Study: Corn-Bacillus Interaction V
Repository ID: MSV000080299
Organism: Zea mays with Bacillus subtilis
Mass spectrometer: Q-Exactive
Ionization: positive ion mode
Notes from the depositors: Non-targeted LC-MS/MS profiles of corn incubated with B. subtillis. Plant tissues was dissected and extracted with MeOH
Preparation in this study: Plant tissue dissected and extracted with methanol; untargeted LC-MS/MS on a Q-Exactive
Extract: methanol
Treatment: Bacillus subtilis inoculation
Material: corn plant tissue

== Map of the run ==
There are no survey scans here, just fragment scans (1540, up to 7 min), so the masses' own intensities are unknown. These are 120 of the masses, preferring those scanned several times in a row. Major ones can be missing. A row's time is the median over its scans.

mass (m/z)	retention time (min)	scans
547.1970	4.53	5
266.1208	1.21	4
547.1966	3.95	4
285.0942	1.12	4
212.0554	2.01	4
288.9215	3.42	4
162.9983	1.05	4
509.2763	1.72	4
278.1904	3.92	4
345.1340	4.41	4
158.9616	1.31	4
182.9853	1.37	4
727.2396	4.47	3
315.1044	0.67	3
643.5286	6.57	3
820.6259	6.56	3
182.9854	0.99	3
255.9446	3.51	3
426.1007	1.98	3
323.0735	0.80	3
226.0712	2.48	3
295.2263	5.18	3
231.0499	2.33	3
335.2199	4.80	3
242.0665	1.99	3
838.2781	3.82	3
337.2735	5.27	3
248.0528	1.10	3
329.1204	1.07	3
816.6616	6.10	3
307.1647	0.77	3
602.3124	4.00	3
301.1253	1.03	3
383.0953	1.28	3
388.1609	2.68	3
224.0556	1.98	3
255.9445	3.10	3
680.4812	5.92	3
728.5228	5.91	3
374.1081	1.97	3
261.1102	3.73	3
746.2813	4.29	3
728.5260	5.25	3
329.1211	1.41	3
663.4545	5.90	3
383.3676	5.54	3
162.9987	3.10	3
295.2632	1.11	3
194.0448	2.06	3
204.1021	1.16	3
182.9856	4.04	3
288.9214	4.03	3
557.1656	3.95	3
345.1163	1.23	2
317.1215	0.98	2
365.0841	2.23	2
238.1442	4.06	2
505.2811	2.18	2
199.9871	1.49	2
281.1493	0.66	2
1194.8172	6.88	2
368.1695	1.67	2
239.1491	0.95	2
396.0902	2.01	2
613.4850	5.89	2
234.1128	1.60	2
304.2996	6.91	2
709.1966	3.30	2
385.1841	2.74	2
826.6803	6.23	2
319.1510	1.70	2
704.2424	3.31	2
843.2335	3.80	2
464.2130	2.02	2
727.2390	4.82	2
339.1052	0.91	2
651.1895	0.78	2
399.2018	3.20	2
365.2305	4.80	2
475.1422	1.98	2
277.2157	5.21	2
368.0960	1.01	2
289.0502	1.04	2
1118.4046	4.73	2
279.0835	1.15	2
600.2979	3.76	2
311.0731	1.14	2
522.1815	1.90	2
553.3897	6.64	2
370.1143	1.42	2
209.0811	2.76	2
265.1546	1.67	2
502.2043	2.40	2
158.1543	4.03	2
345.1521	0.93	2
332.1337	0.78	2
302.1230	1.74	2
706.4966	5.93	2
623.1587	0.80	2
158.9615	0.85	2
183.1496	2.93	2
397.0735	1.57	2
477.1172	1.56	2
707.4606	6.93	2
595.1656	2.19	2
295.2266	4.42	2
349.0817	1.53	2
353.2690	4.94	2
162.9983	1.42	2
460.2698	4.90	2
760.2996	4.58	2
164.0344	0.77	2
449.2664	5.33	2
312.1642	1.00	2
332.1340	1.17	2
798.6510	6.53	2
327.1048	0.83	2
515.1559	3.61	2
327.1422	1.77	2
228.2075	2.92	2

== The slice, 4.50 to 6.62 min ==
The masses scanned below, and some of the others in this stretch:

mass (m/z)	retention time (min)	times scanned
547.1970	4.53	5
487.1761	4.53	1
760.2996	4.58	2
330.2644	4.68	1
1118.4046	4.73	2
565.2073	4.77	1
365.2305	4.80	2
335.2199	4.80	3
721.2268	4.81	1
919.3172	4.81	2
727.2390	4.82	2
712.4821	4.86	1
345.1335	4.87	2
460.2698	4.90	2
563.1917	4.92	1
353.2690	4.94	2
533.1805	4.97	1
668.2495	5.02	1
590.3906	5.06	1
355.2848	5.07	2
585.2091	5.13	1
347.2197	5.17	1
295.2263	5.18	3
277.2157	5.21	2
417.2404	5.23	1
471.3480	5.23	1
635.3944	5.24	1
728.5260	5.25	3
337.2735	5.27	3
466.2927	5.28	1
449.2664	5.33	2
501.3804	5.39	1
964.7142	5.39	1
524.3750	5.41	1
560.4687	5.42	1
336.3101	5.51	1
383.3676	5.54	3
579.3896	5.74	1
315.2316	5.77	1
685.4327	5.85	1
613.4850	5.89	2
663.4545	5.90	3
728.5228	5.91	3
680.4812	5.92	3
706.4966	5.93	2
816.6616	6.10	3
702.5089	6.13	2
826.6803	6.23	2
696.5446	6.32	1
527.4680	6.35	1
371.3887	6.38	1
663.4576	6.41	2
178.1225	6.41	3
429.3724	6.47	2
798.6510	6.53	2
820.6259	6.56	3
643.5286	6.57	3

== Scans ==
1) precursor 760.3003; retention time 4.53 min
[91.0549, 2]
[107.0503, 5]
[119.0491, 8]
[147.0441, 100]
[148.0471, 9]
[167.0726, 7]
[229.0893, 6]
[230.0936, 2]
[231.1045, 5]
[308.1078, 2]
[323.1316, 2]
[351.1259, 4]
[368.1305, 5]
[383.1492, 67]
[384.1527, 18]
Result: Likely formula C41H42O13 ([M+NH4]+, ion C41H46NO13+).
Peak formulas, by exact mass:
  119.0491: C8H7O+
  147.0441: C9H7O2+
  383.1492: C22H23O6+

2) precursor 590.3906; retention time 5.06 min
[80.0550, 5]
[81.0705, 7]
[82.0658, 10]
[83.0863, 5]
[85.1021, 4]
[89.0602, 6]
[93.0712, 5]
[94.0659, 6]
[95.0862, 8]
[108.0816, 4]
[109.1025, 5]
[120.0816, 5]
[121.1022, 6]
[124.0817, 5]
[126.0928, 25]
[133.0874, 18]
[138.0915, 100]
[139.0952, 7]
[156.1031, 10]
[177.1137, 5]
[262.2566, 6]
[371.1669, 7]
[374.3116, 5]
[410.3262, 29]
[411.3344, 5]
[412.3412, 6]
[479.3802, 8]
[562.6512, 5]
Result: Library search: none. No confident formula. Neutral losses: C6H12O6 to 410.3262. Small ions: 138.0915 C8H12NO+, 95.0862 C7H11+, 94.0659 C6H8N+, 89.0602 C4H9O2+, 82.0658 C5H8N+, 81.0705 C6H9+.

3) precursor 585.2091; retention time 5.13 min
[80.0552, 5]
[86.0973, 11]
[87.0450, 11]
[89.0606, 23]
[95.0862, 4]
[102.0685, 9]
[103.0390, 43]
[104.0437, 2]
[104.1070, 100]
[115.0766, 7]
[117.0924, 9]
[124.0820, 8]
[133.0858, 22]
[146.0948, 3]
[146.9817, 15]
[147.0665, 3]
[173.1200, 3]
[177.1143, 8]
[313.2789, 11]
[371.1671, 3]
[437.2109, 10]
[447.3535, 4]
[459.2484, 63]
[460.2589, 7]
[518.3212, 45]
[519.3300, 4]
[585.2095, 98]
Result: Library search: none. No confident formula. Small ions: 104.1070 C5H14NO+, 103.0390 C4H7O3+.

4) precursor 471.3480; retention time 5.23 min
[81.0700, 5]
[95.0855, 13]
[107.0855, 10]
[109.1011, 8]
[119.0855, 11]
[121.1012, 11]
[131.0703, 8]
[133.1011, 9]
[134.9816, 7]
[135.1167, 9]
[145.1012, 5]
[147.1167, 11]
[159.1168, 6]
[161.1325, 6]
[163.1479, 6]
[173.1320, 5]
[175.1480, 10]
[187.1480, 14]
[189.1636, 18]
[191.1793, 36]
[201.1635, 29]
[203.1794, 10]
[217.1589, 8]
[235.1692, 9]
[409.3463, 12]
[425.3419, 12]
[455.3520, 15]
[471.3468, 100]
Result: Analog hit: 3-Hydroxy-11-ursen-28,13-olide | CC1CCC23CCC4(C)C5(C)CCC6C(C)(C)C(O)CCC6(C)C5C=CC4(OC2=O)C3C1C | [M+H-H2O]+ | delta +34.0055 | +H2O2. That gives C30H47O4+. The formula is firmer than the structure.
Peak formulas, by exact mass:
  81.0700: C6H9+
  95.0855: C7H11+
  107.0855: C8H11+
  109.1011: C8H13+
  119.0855: C9H11+
  121.1012: C9H13+
  133.1011: C10H13+
  135.1167: C10H15+
  145.1012: C11H13+
  147.1167: C11H15+
  159.1168: C12H15+
  161.1325: C12H17+
  163.1479: C12H19+
  173.1320: C13H17+
  175.1480: C13H19+
  187.1480: C14H19+
  189.1636: C14H21+
  191.1793: C14H23+
  201.1635: C15H21+
  203.1794: C15H23+
  235.1692: C15H23O2+
  425.3419: C29H45O2+ loss of CH2O2
  471.3468: C30H47O4+ precursor

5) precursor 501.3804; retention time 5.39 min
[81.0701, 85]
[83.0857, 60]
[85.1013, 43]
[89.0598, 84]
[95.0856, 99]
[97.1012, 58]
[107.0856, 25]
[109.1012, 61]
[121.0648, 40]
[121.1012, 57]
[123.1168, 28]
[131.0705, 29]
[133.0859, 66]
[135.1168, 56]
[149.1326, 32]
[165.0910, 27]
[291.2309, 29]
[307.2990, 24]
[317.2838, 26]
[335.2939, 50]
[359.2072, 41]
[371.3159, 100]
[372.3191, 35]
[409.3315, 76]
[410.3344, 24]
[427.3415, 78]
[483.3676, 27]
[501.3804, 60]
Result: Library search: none. Ranked ion formulas (unconfirmed): C28H53O7+, score 0.75. Top candidate: [M+H]+ of C28H52O7. If C28H53O7+: fragments: 483.3676 C28H51O6+, 427.3415 C25H47O5+, 409.3315 C25H45O4+, 371.3159 C22H43O4+, 359.2072 C18H31O7+, 335.2939 C22H39O2+, 307.2990 C21H39O+, 165.0910 C10H13O2+, 149.1326 C11H17+, 135.1168 C10H15+, 131.0705 C6H11O3+, 123.1168 C9H15+, 121.1012 C9H13+, 121.0648 C8H9O+, 109.1012 C8H13+, 107.0856 C8H11+, 97.1012 C7H13+, 95.0856 C7H11+, 85.1013 C6H13+, 83.0857 C6H11+, 81.0701 C6H9+.

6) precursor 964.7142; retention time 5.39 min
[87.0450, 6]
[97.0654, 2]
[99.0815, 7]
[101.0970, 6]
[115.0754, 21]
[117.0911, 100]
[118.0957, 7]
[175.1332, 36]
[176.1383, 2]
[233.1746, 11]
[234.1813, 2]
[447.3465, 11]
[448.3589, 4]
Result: [M+NH4]+ of C48H98O17, probably CC(O)COC(C)COC(C)COC(C)COC(C)COC(C)COC(C)COC(C)COC(C)COC(C)COC(C)COC(C)COC(C)COC(C)COC(C)COC(C)CO. Likely class: Organooxygen compounds.
Peak formulas, by exact mass:
  87.0450: C4H7O2+
  101.0970: C6H13O+
  115.0754: C6H11O2+
  117.0911: C6H13O2+
  175.1332: C9H19O3+
  233.1746: C12H25O4+
  447.3465: C28H47O4+
  448.3589: C31H46NO+
Ranked candidates for C48H98O17 [M+NH4]+:
  CC(O)COC(C)COC(C)COC(C)COC(C)COC(C)COC(C)COC(C)COC(C)COC(C)COC(C)COC(C)COC(C)COC(C)COC(C)COC(C)CO, p=0.74
  not listed, p=0.26

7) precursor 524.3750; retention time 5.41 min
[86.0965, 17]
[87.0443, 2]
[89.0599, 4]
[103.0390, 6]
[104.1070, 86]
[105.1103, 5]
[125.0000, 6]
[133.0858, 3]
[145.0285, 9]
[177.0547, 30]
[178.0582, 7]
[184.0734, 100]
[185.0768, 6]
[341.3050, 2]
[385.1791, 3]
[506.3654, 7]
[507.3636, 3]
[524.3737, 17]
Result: Ion formula C26H55NO7P+; adduct and structure open. Likely class: Glycerophospholipids.
Peak formulas, by exact mass:
  86.0965: C5H12N+
  103.0390: C4H7O3+
  104.1070: C5H14NO+
  125.0000: C2H6O4P+
  145.0285: C9H5O2+
  177.0547: C10H9O3+
  184.0734: C5H15NO4P+
  524.3737: C26H55NO7P+ precursor

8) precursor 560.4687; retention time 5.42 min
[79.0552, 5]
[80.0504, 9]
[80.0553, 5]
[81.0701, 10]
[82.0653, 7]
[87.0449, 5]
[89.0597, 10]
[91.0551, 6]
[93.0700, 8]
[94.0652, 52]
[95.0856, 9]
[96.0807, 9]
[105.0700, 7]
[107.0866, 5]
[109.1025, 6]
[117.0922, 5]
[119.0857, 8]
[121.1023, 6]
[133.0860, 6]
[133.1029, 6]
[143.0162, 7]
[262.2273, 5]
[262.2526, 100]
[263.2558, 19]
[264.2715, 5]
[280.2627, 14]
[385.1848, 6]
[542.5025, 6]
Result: Tentative composition C32H66NO4S+. A better scan would help confirm this.
Peak formulas, by exact mass:
  79.0552: C6H7+
  81.0701: C6H9+
  87.0449: C4H7O2+
  91.0551: C7H7+
  93.0700: C7H9+
  95.0856: C7H11+
  105.0700: C8H9+
  119.0857: C9H11+
  143.0162: C6H7O2S+
  262.2526: C18H32N+
  280.2627: C18H34NO+

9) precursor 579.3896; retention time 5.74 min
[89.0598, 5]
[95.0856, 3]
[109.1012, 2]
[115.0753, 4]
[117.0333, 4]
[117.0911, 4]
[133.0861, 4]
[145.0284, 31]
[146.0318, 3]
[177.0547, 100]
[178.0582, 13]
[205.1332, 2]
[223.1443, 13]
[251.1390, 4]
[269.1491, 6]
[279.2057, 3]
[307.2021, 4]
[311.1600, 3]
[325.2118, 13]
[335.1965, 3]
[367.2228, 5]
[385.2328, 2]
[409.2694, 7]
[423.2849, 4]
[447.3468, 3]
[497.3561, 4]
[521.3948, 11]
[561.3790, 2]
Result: Likely formula C33H54O8 ([M+H]+, ion C33H55O8+).
Peak formulas, by exact mass:
  117.0333: C8H5O+
  145.0284: C9H5O2+
  177.0547: C10H9O3+
Ranked candidates for C33H54O8 [M+H]+:
  COc1cc(C=CC(=O)OCCCCCCCCCCCCCCCCCCCC(=O)OCC(O)CO)ccc1O (in silico), p=0.18
  not listed, p=0.82

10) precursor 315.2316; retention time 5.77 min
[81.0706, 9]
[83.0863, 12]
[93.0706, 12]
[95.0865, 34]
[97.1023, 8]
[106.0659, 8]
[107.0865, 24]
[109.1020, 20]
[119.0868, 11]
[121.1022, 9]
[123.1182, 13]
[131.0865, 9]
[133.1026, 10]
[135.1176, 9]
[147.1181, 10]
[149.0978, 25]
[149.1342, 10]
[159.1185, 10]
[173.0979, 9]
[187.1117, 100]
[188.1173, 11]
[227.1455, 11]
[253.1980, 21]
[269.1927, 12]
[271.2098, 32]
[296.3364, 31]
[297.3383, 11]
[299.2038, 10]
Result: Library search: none. No confident formula. Small ions: 135.1176 C10H15+, 106.0659 C7H8N+, 93.0706 C7H9+, 83.0863 C6H11+, 81.0706 C6H9+.

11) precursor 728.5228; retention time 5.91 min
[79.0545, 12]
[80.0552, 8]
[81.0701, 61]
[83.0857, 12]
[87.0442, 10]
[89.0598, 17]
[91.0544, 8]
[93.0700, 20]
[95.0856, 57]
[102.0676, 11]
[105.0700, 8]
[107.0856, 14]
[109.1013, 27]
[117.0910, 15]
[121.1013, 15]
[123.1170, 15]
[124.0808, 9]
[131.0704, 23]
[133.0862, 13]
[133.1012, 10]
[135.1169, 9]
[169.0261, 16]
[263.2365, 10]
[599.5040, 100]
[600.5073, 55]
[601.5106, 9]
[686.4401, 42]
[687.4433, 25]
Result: Tentative composition C40H75NO8P+.
Peak formulas, by exact mass:
  79.0545: C6H7+
  81.0701: C6H9+
  83.0857: C6H11+
  87.0442: C4H7O2+
  91.0544: C7H7+
  93.0700: C7H9+
  95.0856: C7H11+
  105.0700: C8H9+
  107.0856: C8H11+
  109.1013: C8H13+
  117.0910: C6H13O2+
  121.1013: C9H13+
  123.1170: C9H15+
  131.0704: C6H11O3+
  133.1012: C10H13+
  135.1169: C10H15+
  169.0261: C4H10O5P+
  263.2365: C18H31O+
  599.5040: C39H67O4+

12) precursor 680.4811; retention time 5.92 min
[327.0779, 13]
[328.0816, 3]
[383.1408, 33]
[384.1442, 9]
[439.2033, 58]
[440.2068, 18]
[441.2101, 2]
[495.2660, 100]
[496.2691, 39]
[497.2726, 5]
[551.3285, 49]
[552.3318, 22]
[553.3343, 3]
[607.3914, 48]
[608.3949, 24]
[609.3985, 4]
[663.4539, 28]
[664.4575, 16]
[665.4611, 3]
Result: [M+NH4]+ of C42H63O4P, probably Tris(2,4-di-tert-butylphenyl)phosphate, CC(C)(C)c1ccc(OP(=O)(Oc2ccc(C(C)(C)C)cc2C(C)(C)C)Oc2ccc(C(C)(C)C)cc2C(C)(C)C)c(C(C)(C)C)c1. Likely class: Organic phosphoric acids and derivatives.
Peak formulas, by exact mass:
  327.0779: C18H16O4P+
  383.1408: C22H24O4P+
  439.2033: C26H32O4P+
  495.2660: C30H40O4P+ loss of C12H27N
  551.3285: C34H48O4P+ loss of C8H19N
  607.3914: C38H56O4P+ loss of C4H11N
  663.4539: C42H64O4P+ loss of NH3
Ranked candidates for C42H63O4P [M+NH4]+:
  Tris(2,4-di-tert-butylphenyl)phosphate, CC(C)(C)c1ccc(OP(=O)(Oc2ccc(C(C)(C)C)cc2C(C)(C)C)Oc2ccc(C(C)(C)C)cc2C(C)(C)C)c(C(C)(C)C)c1, p=0.86
  not listed, p=0.14

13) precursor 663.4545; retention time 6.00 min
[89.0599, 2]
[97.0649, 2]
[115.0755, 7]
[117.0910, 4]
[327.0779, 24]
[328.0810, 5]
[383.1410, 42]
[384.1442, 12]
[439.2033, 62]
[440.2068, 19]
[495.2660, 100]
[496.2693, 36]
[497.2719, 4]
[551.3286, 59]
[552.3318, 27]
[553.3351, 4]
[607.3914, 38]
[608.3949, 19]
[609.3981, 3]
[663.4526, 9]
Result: Comes out with scan 12, and together they fit one molecule, C42H63O4P, as [M+NH4]+ there and [M+H]+ here. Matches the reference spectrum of Tris(2,4-di-tert-butylphenyl)phosphate. Formula C42H63O4P, ion [M+H]+, structure CC(C)(C)c1ccc(OP(=O)(Oc2ccc(C(C)(C)C)cc2C(C)(C)C)Oc2ccc(C(C)(C)C)cc2C(C)(C)C)c(C(C)(C)C)c1.
Peak formulas, by exact mass:
  327.0779: C18H16O4P+
  383.1410: C22H24O4P+
  439.2033: C26H32O4P+
  495.2660: C30H40O4P+ loss of C12H24
  551.3286: C34H48O4P+ loss of C8H16
  607.3914: C38H56O4P+ loss of C4H8
  663.4526: C42H64O4P+ precursor

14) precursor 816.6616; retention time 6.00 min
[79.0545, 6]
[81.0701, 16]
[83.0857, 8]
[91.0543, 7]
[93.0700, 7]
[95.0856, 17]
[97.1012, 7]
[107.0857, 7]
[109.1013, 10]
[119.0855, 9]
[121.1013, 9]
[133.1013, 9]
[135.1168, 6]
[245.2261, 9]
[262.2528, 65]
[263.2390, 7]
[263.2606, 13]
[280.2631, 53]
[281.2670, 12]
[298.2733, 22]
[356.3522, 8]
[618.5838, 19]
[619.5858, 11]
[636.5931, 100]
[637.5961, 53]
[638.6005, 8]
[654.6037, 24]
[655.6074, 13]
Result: Likely formula C46H89NO10 ([M+H]+, ion C46H90NO10+).
Peak formulas, by exact mass:
  79.0545: C6H7+
  81.0701: C6H9+
  83.0857: C6H11+
  91.0543: C7H7+
  93.0700: C7H9+
  95.0856: C7H11+
  97.1012: C7H13+
  107.0857: C8H11+
  109.1013: C8H13+
  119.0855: C9H11+
  121.1013: C9H13+
  133.1013: C10H13+
  135.1168: C10H15+
  245.2261: C18H29+
  262.2528: C18H32N+
  280.2631: C18H34NO+
  298.2733: C18H36NO2+
  356.3522: C22H46NO2+
  618.5838: C40H76NO3+ loss of C6H14O7
  636.5931: C40H78NO4+ loss of C6H12O6
  654.6037: C40H80NO5+ loss of C6H10O5

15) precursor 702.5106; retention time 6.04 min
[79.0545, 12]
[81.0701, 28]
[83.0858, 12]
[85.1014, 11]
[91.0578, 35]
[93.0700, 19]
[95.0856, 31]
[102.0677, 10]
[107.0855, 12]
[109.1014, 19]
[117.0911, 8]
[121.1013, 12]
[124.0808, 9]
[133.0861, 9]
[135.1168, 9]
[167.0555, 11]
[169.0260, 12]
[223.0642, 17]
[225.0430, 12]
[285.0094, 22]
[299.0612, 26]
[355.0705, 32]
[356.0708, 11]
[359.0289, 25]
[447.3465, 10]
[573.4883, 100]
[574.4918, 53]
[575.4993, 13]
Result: Likely formula C38H69O8P ([M+NH4]+, ion C38H73NO8P+). Likely class: Glycerophospholipids.
Peak formulas, by exact mass:
  79.0545: C6H7+
  81.0701: C6H9+
  83.0858: C6H11+
  85.1014: C6H13+
  93.0700: C7H9+
  95.0856: C7H11+
  107.0855: C8H11+
  109.1014: C8H13+
  117.0911: C6H13O2+
  121.1013: C9H13+
  135.1168: C10H15+
  169.0260: C4H10O5P+
  447.3465: C28H47O4+
  573.4883: C37H65O4+
Ranked candidates for C38H69O8P [M+NH4]+:
  CCC=CCC=CCC=CCCCCCCCC(=O)OC(COC(=O)CCCCCCCCCCCCCCC)COP(=O)(O)OC, p=0.23
  CCCC=CCCCCCCCC(=O)OCC(COP(=O)(O)OC)OC(=O)CCCCCCCCCC=CCC=CCCCCCC, p=0.04
  CCCCC=CCCCCCCCC(=O)OCC(COP(=O)(O)OC)OC(=O)CCCCCCCCCC=CCC=CCCCCC, p=0.04
  not listed, p=0.69

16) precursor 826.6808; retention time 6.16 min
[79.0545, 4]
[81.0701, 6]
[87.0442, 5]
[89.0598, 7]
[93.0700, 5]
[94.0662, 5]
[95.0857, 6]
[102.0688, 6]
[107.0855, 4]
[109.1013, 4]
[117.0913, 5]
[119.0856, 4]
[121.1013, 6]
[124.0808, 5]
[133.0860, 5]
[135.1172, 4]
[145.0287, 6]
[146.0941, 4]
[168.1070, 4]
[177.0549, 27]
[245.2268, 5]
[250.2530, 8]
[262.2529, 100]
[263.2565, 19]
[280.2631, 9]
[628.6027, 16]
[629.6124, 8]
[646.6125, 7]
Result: Likely formula C48H91NO9 ([M+H]+, ion C48H92NO9+). A better scan would help confirm this.
Peak formulas, by exact mass:
  81.0701: C6H9+
  87.0442: C4H7O2+
  93.0700: C7H9+
  95.0857: C7H11+
  109.1013: C8H13+
  117.0913: C6H13O2+
  121.1013: C9H13+
  145.0287: C9H5O2+
  177.0549: C10H9O3+
  245.2268: C18H29+
  250.2530: C17H32N+
  262.2529: C18H32N+
  280.2631: C18H34NO+
  628.6027: C42H78NO2+ loss of C6H14O7
  646.6125: C42H80NO3+ loss of C6H12O6

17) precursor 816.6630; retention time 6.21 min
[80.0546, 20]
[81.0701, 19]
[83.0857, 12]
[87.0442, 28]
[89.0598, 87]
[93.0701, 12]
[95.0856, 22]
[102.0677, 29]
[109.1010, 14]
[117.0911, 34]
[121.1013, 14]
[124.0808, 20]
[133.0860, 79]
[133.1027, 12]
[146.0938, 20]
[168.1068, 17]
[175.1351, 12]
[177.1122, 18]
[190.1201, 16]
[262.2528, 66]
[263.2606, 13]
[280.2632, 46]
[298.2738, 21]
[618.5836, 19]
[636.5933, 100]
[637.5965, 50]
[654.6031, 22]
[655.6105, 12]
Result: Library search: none. No confident formula. Small ions: 133.0860 C6H13O3+, 121.1013 C9H13+, 117.0911 C6H13O2+, 109.1010 C8H13+, 95.0856 C7H11+, 93.0701 C7H9+, 89.0598 C4H9O2+, 87.0442 C4H7O2+, 83.0857 C6H11+, 81.0701 C6H9+.

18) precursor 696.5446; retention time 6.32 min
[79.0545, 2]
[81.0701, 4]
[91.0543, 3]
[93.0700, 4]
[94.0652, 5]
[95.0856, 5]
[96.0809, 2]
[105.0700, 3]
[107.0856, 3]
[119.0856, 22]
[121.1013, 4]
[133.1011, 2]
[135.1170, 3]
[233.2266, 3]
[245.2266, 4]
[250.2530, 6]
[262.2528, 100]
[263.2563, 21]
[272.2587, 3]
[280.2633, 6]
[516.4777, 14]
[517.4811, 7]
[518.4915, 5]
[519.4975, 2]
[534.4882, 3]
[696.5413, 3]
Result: Ion formula C40H74NO8+; adduct and structure open.
Peak formulas, by exact mass:
  94.0652: C6H8N+
  95.0856: C7H11+
  119.0856: C9H11+
  121.1013: C9H13+
  245.2266: C18H29+
  250.2530: C17H32N+
  262.2528: C18H32N+
  280.2633: C18H34NO+
  516.4777: C34H62NO2+ loss of C6H12O6
  518.4915: C34H64NO2+ loss of C6H10O6
  696.5413: C40H74NO8+ precursor

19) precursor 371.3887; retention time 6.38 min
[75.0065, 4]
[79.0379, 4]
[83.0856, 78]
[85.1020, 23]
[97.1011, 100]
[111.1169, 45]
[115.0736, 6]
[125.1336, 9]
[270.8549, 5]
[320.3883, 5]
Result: Likely formula C24H50O2 ([M+H]+, ion C24H51O2+). Likely class: Fatty Acyls.
Peak formulas, by exact mass:
  83.0856: C6H11+
  85.1020: C6H13+
  97.1011: C7H13+
  111.1169: C8H15+
Ranked candidates for C24H50O2 [M+H]+:
  tetracosane-1,14-diol, CCCCCCCCCCC(O)CCCCCCCCCCCCCO, p=0.12
  tetracosane-1,15-diol, CCCCCCCCCC(O)CCCCCCCCCCCCCCO, p=0.09
  tetracosane-1,12-diol, CCCCCCCCCCCCC(O)CCCCCCCCCCCO, p=0.08
  1,24-Tetracosanediol, OCCCCCCCCCCCCCCCCCCCCCCCCO, p=0.05
  CCCCCCCCCCCC(O)CCCCCCCCCCCCO (in silico), p=0.04
  not listed, p=0.62

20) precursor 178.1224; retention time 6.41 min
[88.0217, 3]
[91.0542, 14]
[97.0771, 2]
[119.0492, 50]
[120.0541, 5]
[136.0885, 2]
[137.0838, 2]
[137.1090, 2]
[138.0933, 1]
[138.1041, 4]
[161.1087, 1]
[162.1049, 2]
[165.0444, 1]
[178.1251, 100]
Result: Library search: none. Ranked ion formulas (unconfirmed): C11H16NO+, score 0.47. Neutral losses: C3H9N to 119.0492. Small ions: 91.0542 C7H7+.

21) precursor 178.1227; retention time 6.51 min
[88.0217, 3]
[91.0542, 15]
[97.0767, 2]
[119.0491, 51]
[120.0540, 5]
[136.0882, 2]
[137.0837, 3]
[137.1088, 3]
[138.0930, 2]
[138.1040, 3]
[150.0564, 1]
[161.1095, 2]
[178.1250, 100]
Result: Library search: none. Ranked ion formulas (unconfirmed): C11H16NO+, score 0.69. Top candidate: [M+H]+ of C11H15NO. If C11H16NO+: assigned product ions: 119.0491 C8H7O+, 91.0542 C7H7+. Neutral losses: C3H9N to 119.0491.

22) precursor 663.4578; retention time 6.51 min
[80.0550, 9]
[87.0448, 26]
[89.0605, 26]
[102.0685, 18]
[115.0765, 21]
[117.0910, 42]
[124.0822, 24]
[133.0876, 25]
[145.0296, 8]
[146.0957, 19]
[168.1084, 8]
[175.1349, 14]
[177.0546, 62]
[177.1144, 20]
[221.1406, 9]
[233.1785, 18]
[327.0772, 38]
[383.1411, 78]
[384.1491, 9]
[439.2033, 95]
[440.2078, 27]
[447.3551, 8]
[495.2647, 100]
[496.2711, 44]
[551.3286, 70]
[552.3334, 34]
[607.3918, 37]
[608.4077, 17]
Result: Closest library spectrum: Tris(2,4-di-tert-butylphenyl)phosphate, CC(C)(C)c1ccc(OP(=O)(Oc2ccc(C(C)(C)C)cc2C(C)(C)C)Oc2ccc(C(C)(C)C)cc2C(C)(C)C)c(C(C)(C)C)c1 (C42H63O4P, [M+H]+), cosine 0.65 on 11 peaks; too weak to name it. No confident formula. Small ions: 146.0957 C10H12N+, 117.0910 C6H13O2+, 89.0605 C4H9O2+, 87.0448 C4H7O2+.

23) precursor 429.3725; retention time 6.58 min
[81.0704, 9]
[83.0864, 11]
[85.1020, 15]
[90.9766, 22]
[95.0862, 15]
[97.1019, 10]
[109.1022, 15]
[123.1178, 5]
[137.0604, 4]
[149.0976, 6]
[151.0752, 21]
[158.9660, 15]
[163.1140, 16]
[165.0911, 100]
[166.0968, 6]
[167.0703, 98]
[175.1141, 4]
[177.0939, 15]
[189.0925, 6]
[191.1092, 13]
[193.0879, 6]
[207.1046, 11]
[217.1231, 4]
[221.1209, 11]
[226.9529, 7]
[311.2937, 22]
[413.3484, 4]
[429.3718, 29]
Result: Tentative composition C29H49O2+.

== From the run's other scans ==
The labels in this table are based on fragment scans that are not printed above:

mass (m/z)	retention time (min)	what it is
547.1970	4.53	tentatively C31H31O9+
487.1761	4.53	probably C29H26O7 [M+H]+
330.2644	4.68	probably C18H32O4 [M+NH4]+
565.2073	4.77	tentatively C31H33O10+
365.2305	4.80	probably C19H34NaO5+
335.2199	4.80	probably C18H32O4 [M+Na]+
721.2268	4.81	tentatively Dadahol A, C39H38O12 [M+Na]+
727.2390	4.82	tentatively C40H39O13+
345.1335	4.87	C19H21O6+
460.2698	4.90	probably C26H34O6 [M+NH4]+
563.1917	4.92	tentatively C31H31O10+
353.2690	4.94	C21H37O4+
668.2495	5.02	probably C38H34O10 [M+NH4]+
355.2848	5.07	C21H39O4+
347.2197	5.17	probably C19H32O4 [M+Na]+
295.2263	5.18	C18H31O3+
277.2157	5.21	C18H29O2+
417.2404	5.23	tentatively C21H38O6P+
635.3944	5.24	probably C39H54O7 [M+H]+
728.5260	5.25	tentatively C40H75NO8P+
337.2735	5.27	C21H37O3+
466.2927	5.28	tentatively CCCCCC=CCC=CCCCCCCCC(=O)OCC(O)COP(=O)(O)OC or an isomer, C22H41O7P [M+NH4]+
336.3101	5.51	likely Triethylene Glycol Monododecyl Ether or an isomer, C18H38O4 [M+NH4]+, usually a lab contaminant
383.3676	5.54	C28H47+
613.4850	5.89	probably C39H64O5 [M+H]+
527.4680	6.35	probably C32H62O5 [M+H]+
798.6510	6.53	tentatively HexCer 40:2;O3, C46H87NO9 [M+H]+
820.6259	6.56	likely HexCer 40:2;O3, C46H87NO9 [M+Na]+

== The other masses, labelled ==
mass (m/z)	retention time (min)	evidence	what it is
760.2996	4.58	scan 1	probably C41H42O13 [M+NH4]+
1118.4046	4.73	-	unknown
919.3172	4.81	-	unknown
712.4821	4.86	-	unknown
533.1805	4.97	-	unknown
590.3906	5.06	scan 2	unknown
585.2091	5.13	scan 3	unknown
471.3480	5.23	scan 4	C30H47O4+
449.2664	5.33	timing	probably [M+H]+ of the molecule that gives 466.2927 (tentatively CCCCCC=CCC=CCCCCCCCC(=O)OCC(O)COP(=O)(O)OC or an isomer)
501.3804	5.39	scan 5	unknown
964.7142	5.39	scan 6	likely CC(O)COC(C)COC(C)COC(C)COC(C)COC(C)COC(C)COC(C)COC(C)COC(C)COC(C)COC(C)COC(C)COC(C)COC(C)COC(C)CO, C48H98O17 [M+NH4]+, usually a lab contaminant
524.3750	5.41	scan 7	C26H55NO7P+
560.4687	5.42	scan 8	tentatively C32H66NO4S+
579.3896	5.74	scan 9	probably C33H54O8 [M+H]+
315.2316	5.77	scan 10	unknown
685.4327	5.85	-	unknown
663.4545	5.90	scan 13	putatively Tris(2,4-di-tert-butylphenyl)phosphate, C42H63O4P [M+H]+, usually a lab contaminant
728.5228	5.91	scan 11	tentatively C40H75NO8P+
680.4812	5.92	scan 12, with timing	probably [M+NH4]+ of the molecule that gives 663.4545 (putatively Tris(2,4-di-tert-butylphenyl)phosphate), usually a lab contaminant
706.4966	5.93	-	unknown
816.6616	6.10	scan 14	probably C46H89NO10 [M+H]+
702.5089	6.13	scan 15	probably C38H69O8P [M+NH4]+
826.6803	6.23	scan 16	probably C48H91NO9 [M+H]+
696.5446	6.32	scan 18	C40H74NO8+
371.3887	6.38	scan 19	probably C24H50O2 [M+H]+
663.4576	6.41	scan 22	unknown
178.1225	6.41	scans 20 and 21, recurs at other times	unknown (perhaps background, or a peak's tail)
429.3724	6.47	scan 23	tentatively C29H49O2+
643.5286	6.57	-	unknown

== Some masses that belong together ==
- At 5.28 min, 2 masses probably come from one molecule, tentatively CCCCCC=CCC=CCCCCCCCC(=O)OCC(O)COP(=O)(O)OC or an isomer (C22H41O7P): 466.2927 [M+NH4]+ and 449.2664 [M+H]+.
- At 5.90 min, 2 masses probably come from one molecule, putatively Tris(2,4-di-tert-butylphenyl)phosphate (C42H63O4P), usually a lab contaminant: 663.4545 [M+H]+ and 680.4812 [M+NH4]+.